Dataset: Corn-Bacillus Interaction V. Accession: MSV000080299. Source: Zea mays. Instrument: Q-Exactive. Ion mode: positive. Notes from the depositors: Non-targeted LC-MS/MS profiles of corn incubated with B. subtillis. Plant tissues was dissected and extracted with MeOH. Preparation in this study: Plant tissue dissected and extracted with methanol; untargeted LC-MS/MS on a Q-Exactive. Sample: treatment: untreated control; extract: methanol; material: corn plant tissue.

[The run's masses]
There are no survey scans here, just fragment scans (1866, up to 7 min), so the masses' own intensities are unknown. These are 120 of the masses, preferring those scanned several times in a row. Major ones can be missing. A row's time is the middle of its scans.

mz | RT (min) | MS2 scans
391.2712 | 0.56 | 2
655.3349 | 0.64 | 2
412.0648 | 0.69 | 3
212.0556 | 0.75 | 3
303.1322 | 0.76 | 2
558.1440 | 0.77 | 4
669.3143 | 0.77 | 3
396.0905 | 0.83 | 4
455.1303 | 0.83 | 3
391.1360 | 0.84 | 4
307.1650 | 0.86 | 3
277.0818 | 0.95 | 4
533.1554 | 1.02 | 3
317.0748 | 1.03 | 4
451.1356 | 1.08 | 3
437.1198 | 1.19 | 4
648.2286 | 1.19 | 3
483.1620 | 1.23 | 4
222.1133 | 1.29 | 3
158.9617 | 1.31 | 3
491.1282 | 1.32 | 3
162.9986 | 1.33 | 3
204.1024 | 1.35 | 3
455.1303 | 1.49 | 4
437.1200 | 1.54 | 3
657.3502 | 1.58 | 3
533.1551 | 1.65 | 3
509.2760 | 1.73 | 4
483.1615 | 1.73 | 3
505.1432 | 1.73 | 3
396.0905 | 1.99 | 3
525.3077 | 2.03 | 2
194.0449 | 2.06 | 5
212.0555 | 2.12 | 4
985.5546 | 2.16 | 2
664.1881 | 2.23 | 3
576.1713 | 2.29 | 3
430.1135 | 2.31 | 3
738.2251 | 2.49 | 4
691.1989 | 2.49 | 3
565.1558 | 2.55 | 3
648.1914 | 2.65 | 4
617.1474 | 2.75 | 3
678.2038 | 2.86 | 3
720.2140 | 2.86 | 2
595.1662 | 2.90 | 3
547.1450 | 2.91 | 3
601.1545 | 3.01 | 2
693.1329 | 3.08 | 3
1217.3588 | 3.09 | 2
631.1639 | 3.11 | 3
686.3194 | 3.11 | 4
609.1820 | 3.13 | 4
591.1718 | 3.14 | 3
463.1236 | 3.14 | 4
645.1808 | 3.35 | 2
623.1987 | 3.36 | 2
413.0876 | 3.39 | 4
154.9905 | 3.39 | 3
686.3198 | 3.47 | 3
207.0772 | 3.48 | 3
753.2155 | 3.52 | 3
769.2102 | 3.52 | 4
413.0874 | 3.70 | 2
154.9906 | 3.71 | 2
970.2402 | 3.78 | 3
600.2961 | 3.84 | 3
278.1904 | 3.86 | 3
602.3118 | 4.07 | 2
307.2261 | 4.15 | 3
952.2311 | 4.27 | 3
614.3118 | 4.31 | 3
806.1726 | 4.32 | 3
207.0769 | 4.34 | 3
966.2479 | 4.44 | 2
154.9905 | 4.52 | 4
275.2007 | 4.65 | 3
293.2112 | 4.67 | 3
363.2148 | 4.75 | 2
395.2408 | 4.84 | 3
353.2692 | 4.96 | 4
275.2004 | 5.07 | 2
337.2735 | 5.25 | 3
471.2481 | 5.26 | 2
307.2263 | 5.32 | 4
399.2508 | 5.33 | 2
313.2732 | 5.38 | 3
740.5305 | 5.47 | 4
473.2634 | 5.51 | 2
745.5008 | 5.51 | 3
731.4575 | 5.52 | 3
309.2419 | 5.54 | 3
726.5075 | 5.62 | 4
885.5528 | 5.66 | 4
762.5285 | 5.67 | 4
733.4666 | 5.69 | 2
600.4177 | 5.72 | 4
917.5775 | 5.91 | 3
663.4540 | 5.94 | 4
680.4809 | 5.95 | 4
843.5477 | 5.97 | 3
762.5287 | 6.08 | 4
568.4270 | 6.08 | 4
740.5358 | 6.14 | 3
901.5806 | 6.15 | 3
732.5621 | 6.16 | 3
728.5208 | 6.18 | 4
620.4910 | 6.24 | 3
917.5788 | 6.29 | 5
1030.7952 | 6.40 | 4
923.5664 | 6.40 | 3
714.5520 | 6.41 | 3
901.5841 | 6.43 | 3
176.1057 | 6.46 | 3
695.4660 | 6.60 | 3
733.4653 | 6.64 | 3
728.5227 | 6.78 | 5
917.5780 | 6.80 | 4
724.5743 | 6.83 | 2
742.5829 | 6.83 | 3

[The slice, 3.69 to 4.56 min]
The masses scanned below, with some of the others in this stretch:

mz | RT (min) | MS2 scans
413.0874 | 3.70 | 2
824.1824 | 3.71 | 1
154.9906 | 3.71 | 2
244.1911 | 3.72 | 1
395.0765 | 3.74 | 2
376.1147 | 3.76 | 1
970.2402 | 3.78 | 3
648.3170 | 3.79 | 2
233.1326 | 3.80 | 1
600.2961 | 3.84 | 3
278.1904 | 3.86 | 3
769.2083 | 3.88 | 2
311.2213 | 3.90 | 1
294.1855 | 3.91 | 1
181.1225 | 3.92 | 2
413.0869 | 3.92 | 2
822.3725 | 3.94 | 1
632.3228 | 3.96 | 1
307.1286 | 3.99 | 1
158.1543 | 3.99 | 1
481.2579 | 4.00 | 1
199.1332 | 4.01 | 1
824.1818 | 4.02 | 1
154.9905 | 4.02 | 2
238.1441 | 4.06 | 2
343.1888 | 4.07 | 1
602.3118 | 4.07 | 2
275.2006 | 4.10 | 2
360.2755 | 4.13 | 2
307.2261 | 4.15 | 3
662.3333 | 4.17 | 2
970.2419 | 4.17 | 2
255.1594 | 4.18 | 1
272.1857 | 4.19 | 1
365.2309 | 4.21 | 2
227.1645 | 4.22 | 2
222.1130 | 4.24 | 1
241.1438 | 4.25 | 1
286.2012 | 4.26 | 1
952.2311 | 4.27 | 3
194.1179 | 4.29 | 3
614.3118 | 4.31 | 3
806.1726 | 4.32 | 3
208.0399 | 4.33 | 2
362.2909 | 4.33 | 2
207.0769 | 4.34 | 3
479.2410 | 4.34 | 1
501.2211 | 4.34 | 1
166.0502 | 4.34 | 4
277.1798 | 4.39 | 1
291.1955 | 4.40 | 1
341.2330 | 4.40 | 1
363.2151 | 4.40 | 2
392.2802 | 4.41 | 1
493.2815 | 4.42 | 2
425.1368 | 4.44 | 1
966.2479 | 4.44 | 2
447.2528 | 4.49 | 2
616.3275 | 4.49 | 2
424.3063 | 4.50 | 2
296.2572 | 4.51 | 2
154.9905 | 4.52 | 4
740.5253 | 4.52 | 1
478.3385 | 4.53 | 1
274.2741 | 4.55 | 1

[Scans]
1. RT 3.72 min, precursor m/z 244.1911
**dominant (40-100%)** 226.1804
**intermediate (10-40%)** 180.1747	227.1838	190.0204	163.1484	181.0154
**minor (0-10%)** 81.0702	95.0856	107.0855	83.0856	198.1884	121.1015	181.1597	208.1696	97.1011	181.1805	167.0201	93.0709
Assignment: Tentative: N-Undecanoylglycine (C13H25NO3, [M+H]+), CCCCCCCCCCC(=O)NCC(=O)O, or a close isomer. Branching and double-bond position are not determined by this spectrum.
Fragment ions: 81.0702 C6H9+ | 83.0856 C6H11+ | 95.0856 C7H11+ | 97.1011 C7H13+ | 107.0855 C8H11+ | 121.1015 C9H13+ | 163.1484 C12H19+ | 180.1747 C12H22N+ | 181.1597 C12H21O+ | 226.1804 C13H24NO2+

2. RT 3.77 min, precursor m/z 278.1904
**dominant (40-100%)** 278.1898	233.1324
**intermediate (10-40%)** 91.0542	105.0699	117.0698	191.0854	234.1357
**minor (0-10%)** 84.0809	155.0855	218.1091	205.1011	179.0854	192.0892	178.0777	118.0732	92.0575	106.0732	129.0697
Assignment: Level 2: Amitriptyline | C20H23N | [M+H]+ | CN(C)CCC=C1c2ccccc2CCc2ccccc21.
Fragment ions: 84.0809 C5H10N+ | 91.0542 C7H7+ benzyl/tropylium | 105.0699 C8H9+ | 117.0698 C9H9+ | 129.0697 C10H9+ | 155.0855 C12H11+ | 179.0854 C14H11+ | 191.0854 C15H11+ | 205.1011 C16H13+ (*C=C1c2ccccc2CCc2ccccc21) | 218.1091 C17H14+• | 233.1324 C18H17+ | 278.1898 C20H24N+ (precursor)

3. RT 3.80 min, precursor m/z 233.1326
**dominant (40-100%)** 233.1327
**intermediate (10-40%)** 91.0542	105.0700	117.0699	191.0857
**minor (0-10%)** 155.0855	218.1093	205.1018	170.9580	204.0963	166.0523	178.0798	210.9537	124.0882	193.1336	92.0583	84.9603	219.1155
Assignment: Ion formula C18H17+; adduct and structure open.
Ranked candidates: 11% C=CC=C1c2ccccc2CCc2ccccc21 as [M+H]+ | 3% OCCC=C1c2ccccc2CCc2ccccc21 as [M+H-H2O]+ | 86% something else
Fragment ions: 91.0542 C7H7+ | 105.0700 C8H9+ | 117.0699 C9H9+ | 155.0855 C12H11+ | 191.0857 C15H11+ | 205.1018 C16H13+ | 218.1093 C17H14+• | 233.1327 C18H17+ (precursor)

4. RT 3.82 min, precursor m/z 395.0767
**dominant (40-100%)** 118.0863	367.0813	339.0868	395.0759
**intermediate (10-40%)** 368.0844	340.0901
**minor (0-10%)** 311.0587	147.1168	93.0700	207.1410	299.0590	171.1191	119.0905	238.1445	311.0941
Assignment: Losses from the precursor: CO to 367.0813. Low-mass fragments fit 147.1168 C11H15+, 118.0863 C5H12NO2+, 93.0700 C7H9+.

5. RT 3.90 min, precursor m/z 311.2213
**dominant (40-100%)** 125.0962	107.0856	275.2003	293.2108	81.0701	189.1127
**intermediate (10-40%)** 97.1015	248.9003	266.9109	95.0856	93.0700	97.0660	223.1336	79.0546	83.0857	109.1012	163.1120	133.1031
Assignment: Ion formula C18H31O4+; adduct and structure open.
Fragment ions: 79.0546 C6H7+ | 81.0701 C6H9+ | 83.0857 C6H11+ | 93.0700 C7H9+ | 95.0856 C7H11+ | 97.1015 C7H13+ | 107.0856 C8H11+ | 109.1012 C8H13+ | 125.0962 C8H13O+ | 163.1120 C11H15O+ | 189.1127 C9H17O4+ | 223.1336 C13H19O3+ | 275.2003 C18H27O2+ | 293.2108 C18H29O3+

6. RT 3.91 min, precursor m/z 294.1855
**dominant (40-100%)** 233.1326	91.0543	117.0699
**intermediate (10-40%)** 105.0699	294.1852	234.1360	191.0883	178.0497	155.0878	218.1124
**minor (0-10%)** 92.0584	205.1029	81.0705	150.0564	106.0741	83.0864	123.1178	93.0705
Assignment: Ion formula C20H24NO+; adduct and structure open. Class: Dibenzocycloheptenes.
Fragment ions: 81.0705 C6H9+ | 91.0543 C7H7+ | 105.0699 C8H9+ | 117.0699 C9H9+ | 233.1326 C18H17+ | 294.1852 C20H24NO+ (precursor)

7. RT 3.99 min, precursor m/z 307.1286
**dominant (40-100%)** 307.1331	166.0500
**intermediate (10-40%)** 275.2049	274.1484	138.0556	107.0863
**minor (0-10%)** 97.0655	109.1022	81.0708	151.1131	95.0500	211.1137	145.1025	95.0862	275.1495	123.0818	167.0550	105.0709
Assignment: Low-mass fragments fit 138.0556 C7H8NO2+, 107.0863 C8H11+, 97.0655 C6H9O+, 95.0862 C7H11+, 95.0500 C6H7O+.

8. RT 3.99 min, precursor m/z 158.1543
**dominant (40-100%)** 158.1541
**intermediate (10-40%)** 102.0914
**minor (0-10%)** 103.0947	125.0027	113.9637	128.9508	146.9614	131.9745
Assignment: Ion C9H20NO+, likely [M+H]+ of C9H19NO; structure open.
Fragment ions: 102.0914 C5H12NO+ | 158.1541 C9H20NO+ (precursor)

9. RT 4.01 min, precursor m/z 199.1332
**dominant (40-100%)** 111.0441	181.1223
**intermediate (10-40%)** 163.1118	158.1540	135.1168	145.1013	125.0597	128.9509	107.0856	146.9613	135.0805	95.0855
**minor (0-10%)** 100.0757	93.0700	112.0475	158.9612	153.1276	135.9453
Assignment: Ion formula C11H19O3+; adduct and structure open.
Fragment ions: 93.0700 C7H9+ | 95.0855 C7H11+ | 107.0856 C8H11+ | 111.0441 C6H7O2+ | 125.0597 C7H9O2+ | 135.0805 C9H11O+ | 135.1168 C10H15+ | 145.1013 C11H13+ | 153.1276 C10H17O+ | 163.1118 C11H15O+ | 181.1223 C11H17O2+

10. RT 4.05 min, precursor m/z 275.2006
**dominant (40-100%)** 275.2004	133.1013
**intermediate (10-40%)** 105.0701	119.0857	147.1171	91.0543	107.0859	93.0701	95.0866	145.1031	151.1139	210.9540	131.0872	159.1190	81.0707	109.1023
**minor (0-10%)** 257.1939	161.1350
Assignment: Ion formula C18H27O2+; adduct and structure open. Class: Fatty Acyls.
Fragment ions: 81.0707 C6H9+ | 91.0543 C7H7+ | 93.0701 C7H9+ | 95.0866 C7H11+ | 105.0701 C8H9+ | 107.0859 C8H11+ | 119.0857 C9H11+ | 133.1013 C10H13+ | 147.1171 C11H15+ | 275.2004 C18H27O2+ (precursor)

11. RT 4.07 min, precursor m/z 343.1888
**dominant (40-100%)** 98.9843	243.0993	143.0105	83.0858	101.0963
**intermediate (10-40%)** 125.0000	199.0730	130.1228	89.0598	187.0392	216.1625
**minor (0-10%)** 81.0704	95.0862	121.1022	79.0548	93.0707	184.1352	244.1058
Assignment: [M+H]+ of C14H31O7P; best candidate, uncertain: bis(2-butoxyethyl) 2-hydroxyethyl phosphate, CCCCOCCOP(=O)(OCCO)OCCOCCCC. Class: Organic phosphoric acids and derivatives.
Ranked candidates for C14H31O7P [M+H]+: 61% bis(2-butoxyethyl) 2-hydroxyethyl phosphate, CCCCOCCOP(=O)(OCCO)OCCOCCCC | 5% CCCCOCCOCCOP(=O)(O)OCCOCCCC (in silico) | 34% something else
Fragment ions: 79.0548 C6H7+ | 81.0704 C6H9+ | 83.0858 C6H11+ | 89.0598 C4H9O2+ | 93.0707 C7H9+ | 95.0862 C7H11+ | 98.9843 H4O4P+ | 101.0963 C6H13O+ | 121.1022 C9H13+ | 125.0000 C2H6O4P+ | 143.0105 C2H8O5P+ | 199.0730 C6H16O5P+ | 243.0993 C8H20O6P+

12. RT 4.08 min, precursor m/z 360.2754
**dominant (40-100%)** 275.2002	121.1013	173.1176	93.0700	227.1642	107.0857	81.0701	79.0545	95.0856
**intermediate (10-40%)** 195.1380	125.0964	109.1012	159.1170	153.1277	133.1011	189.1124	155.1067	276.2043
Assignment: Ion C19H38NO5+, likely [M+NH4]+ of C19H34O5; structure open.
Fragment ions: 79.0545 C6H7+ | 81.0701 C6H9+ | 93.0700 C7H9+ | 95.0856 C7H11+ | 107.0857 C8H11+ | 109.1012 C8H13+ | 121.1013 C9H13+ | 125.0964 C8H13O+ | 133.1011 C10H13+ | 153.1277 C10H17O+ | 155.1067 C9H15O2+ | 159.1170 C12H15+ | 173.1176 C9H17O3+ | 189.1124 C9H17O4+ | 195.1380 C12H19O2+ | 227.1642 C13H23O3+ | 275.2002 C18H27O2+

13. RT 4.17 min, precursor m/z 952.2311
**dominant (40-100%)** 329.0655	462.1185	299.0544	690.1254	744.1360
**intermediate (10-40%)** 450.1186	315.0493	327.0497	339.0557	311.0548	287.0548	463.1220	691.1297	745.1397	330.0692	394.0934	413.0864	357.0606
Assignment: Unassigned.

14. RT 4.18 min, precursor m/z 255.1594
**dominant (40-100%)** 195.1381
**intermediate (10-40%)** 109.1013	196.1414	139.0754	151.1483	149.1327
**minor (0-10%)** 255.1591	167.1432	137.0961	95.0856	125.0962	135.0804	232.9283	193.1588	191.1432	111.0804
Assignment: Ion C14H23O4+, likely [M+H]+ of C14H22O4; structure open.
Fragment ions: 95.0856 C7H11+ | 109.1013 C8H13+ | 125.0962 C8H13O+ | 137.0961 C9H13O+ | 139.0754 C8H11O2+ | 149.1327 C11H17+ | 151.1483 C11H19+ | 167.1432 C11H19O+ | 195.1381 C12H19O2+ | 255.1591 C14H23O4+ (precursor)

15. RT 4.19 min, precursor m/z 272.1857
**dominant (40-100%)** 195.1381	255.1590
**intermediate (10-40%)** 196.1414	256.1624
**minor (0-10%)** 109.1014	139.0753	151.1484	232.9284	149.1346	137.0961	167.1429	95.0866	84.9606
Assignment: Appears at about the same time as scan 14, and the two masses fit one molecule, C14H22O4, as [M+H]+ there and [M+NH4]+ here. The ion is then C14H26NO4+.
Ranked candidates for C14H22O4 [M+NH4]+: 17% CCC1(C(C)C)OC(=O)C(=C(C)OC(C)=O)C1C | 6% CC(C)(C)CC(C)(C)C1=CC(=O)OC1CC(=O)O | 5% CCC1(CC)OC(=O)C(=C(C)OC(C)=O)C1(C)C | 72% something else
Fragment ions: 109.1014 C8H13+ | 139.0753 C8H11O2+ | 151.1484 C11H19+ | 195.1381 C12H19O2+ | 255.1590 C14H23O4+

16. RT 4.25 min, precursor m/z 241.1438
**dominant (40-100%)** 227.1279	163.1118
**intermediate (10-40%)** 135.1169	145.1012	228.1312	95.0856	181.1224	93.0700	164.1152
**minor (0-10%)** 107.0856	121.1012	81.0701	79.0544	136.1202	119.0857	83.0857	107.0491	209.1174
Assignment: Ion C13H21O4+, likely [M+H]+ of C13H20O4; structure open.
Fragment ions: 79.0544 C6H7+ | 81.0701 C6H9+ | 83.0857 C6H11+ | 93.0700 C7H9+ | 95.0856 C7H11+ | 107.0856 C8H11+ | 119.0857 C9H11+ | 121.1012 C9H13+ | 135.1169 C10H15+ | 145.1012 C11H13+ | 163.1118 C11H15O+ | 181.1224 C11H17O2+ | 227.1279 C12H19O4+

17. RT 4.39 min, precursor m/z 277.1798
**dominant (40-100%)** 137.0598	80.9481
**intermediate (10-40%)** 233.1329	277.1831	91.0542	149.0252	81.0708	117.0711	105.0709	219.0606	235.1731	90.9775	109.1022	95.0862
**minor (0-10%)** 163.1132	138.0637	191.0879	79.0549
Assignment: Ion formula C17H25O3+; adduct and structure open. This scan alone may not settle the call.
Ranked candidates for C17H24O3 [M+H]+: 11% Onchidal, C=C1CCCC(C)(C)C1CC=C(C=O)C=COC(C)=O | 5% (3-formyl-7,11-dimethyldodeca-1,3,6,10-tetraenyl) acetate, CC(=O)OC=CC(C=O)=CCC=C(C)CCC=C(C)C | 4% CC(=O)OC=CC(C=O)=CCC1C(C)=CCCC1(C)C | 80% something else
Fragment ions: 79.0549 C6H7+ | 81.0708 C6H9+ | 91.0542 C7H7+ | 95.0862 C7H11+ | 105.0709 C8H9+ | 109.1022 C8H13+ | 137.0598 C8H9O2+ | 277.1831 C17H25O3+ (precursor)

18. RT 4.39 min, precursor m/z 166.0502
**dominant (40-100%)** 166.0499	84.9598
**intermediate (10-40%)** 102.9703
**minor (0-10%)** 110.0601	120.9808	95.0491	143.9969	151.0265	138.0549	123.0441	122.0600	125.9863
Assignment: Probably not a sample metabolite as such: calcium adduct ion, CaC2H12N3O3+.

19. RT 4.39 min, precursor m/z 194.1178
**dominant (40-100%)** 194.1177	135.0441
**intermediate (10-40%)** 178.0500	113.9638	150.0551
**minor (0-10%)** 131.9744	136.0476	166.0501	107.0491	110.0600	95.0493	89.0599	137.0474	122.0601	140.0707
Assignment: Ion C11H16NO2+, likely [M+H]+ of C11H15NO2; structure open.
Fragment ions: 95.0493 C6H7O+ | 107.0491 C7H7O+ | 110.0600 C6H8NO+ | 135.0441 C8H7O2+ | 150.0551 C8H8NO2+ | 194.1177 C11H16NO2+ (precursor)

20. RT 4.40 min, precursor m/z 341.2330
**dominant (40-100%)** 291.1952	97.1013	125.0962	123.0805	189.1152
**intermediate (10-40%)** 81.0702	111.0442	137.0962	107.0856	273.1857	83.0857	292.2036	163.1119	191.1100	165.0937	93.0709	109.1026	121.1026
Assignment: Tentatively the lipid FA 18:3;O3 methyl ester (C19H32O5, [M+H]+).
Fragment ions: 81.0702 C6H9+ | 83.0857 C6H11+ | 93.0709 C7H9+ | 97.1013 C7H13+ | 107.0856 C8H11+ | 111.0442 C6H7O2+ | 123.0805 C8H11O+ | 125.0962 C8H13O+ | 137.0962 C9H13O+ | 163.1119 C11H15O+ | 273.1857 C18H25O2+ | 291.1952 C18H27O3+ | 292.2036 C18H28O3+•

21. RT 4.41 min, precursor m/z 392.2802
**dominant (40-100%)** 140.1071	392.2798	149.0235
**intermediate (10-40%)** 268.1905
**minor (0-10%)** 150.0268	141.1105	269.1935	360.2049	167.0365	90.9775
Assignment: Formula candidates: C23H38NO4+, score 0.77. Under C23H38NO4+: fragments: 268.1905 C15H26NO3+, 149.0235 C8H5O3+, 140.1071 C8H14NO+.

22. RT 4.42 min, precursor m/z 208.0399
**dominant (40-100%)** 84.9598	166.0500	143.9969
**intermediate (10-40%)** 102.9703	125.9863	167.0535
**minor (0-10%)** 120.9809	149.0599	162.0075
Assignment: Probably not a sample metabolite as such: calcium adduct ion, CaC7H10N3O2+. This scan alone may not settle the call.

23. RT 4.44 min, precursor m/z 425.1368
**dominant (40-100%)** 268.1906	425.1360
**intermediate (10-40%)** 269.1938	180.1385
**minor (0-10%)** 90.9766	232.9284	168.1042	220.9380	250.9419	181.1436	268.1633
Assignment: Ion formula C22H26KO6+; adduct and structure open. Another ion of the same compound would help confirm this.

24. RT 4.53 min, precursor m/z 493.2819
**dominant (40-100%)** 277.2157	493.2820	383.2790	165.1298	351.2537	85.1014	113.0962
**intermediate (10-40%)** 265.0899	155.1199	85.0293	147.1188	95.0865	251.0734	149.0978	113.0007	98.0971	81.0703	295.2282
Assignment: Ion C28H37N4O4+, likely [M+H]+ of C28H36N4O4; structure open. This scan alone may not settle the call.
Ranked candidates for C28H36N4O4 [M+H]+: 28% O=C1C2c3cc(ccc3OC2c2ccc(O)cc2)C2CC(O)=NCCCN1CCCCNCCCN2 | 10% O=C1CC2NCCCNCCCCN(CCCN1)C(=O)C=Cc1ccc(O)c(c1)Oc1ccc2cc1 | 9% O=C1CC2NCCCNCCCCN(CCCN1)C(=O)C1c3c(cccc32)OC1c1ccc(O)cc1 | 5% O=C1CC2NCCCCNCCCN(CCCN1)C(=O)C1c3cc2ccc3OC1c1ccc(O)cc1 | 48% something else
Fragment ions: 81.0703 C6H9+ | 85.0293 C4H5O2+ | 85.1014 C6H13+ | 95.0865 C7H11+ | 98.0971 C6H12N+ | 113.0962 C7H13O+ | 265.0899 C20H11N+• | 277.2157 C18H29O2+ | 295.2282 C18H31O3+ | 493.2820 C28H37N4O4+ (precursor)

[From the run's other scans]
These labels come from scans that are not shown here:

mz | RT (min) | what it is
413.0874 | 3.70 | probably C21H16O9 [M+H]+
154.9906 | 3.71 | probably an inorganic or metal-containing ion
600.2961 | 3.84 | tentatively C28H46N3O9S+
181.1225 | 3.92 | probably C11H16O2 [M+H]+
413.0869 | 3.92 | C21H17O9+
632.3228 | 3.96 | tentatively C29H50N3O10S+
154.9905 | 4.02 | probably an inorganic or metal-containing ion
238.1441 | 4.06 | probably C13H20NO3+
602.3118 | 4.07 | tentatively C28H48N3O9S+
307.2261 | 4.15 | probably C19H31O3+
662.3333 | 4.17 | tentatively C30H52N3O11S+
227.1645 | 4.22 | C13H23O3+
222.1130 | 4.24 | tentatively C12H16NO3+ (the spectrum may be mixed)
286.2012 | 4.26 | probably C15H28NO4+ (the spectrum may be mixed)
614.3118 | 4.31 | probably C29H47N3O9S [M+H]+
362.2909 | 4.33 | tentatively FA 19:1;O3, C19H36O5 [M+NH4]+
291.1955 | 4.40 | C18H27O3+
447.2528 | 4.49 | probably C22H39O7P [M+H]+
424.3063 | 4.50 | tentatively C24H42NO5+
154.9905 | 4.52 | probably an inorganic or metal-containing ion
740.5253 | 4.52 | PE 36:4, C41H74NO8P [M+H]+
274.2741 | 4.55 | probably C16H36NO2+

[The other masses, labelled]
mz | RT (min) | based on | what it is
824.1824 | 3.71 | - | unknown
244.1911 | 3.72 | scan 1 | tentatively N-Undecanoylglycine or an isomer, C13H25NO3 [M+H]+
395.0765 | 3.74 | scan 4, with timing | probably [M+H-H2O]+ of the molecule that gives 413.0874 (C21H16O9)
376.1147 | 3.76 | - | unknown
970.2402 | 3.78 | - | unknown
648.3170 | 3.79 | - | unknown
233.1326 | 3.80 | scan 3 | C18H17+
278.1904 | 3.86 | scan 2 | putatively Amitriptyline, C20H23N [M+H]+
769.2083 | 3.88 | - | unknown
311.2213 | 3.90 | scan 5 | C18H31O4+
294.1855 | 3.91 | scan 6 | C20H24NO+
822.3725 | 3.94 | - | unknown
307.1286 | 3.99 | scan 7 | unknown
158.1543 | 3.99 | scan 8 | probably C9H19NO [M+H]+
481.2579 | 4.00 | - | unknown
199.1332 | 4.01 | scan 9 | C11H19O3+
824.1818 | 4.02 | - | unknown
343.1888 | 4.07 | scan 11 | tentatively bis(2-butoxyethyl) 2-hydroxyethyl phosphate, C14H31O7P [M+H]+, usually a lab contaminant
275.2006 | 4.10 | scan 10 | C18H27O2+
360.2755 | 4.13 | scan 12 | probably C19H34O5 [M+NH4]+
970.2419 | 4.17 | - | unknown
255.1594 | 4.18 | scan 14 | probably C14H22O4 [M+H]+
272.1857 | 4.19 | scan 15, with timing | probably [M+NH4]+ of the molecule that gives 255.1594 (C14H22O4)
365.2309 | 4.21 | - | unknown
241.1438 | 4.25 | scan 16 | probably C13H20O4 [M+H]+
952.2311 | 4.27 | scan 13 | unknown
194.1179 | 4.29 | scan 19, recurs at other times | probably C11H15NO2 [M+H]+ (perhaps background, or a peak's tail)
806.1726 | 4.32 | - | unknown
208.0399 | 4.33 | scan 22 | probably a calcium adduct ion
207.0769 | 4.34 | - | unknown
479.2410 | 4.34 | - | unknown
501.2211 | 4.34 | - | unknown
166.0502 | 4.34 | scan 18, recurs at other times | probably a calcium adduct ion (perhaps background, or a peak's tail)
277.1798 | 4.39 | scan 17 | probably C17H25O3+
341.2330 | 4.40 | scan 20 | tentatively FA 18:3;O3 methyl ester, C19H32O5 [M+H]+
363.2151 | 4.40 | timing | probably [M+Na]+ of the molecule that gives 341.2330 (tentatively FA 18:3;O3 methyl ester)
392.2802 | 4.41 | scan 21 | unknown
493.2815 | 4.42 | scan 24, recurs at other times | probably C28H36N4O4 [M+H]+ (perhaps background, or a peak's tail)
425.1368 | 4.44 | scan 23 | probably C22H26KO6+
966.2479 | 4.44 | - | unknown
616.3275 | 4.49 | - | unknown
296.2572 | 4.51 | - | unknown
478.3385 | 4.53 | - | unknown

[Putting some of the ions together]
- At 3.70 min, 2 masses probably come from one molecule, C21H16O9: 413.0874 [M+H]+ and 395.0765 [M+H-H2O]+.
- At 4.18 min, 2 masses probably come from one molecule, C14H22O4: 255.1594 [M+H]+ and 272.1857 [M+NH4]+.
- At 4.40 min, 2 masses probably come from one molecule, tentatively FA 18:3;O3 methyl ester (C19H32O5): 341.2330 [M+H]+ and 363.2151 [M+Na]+.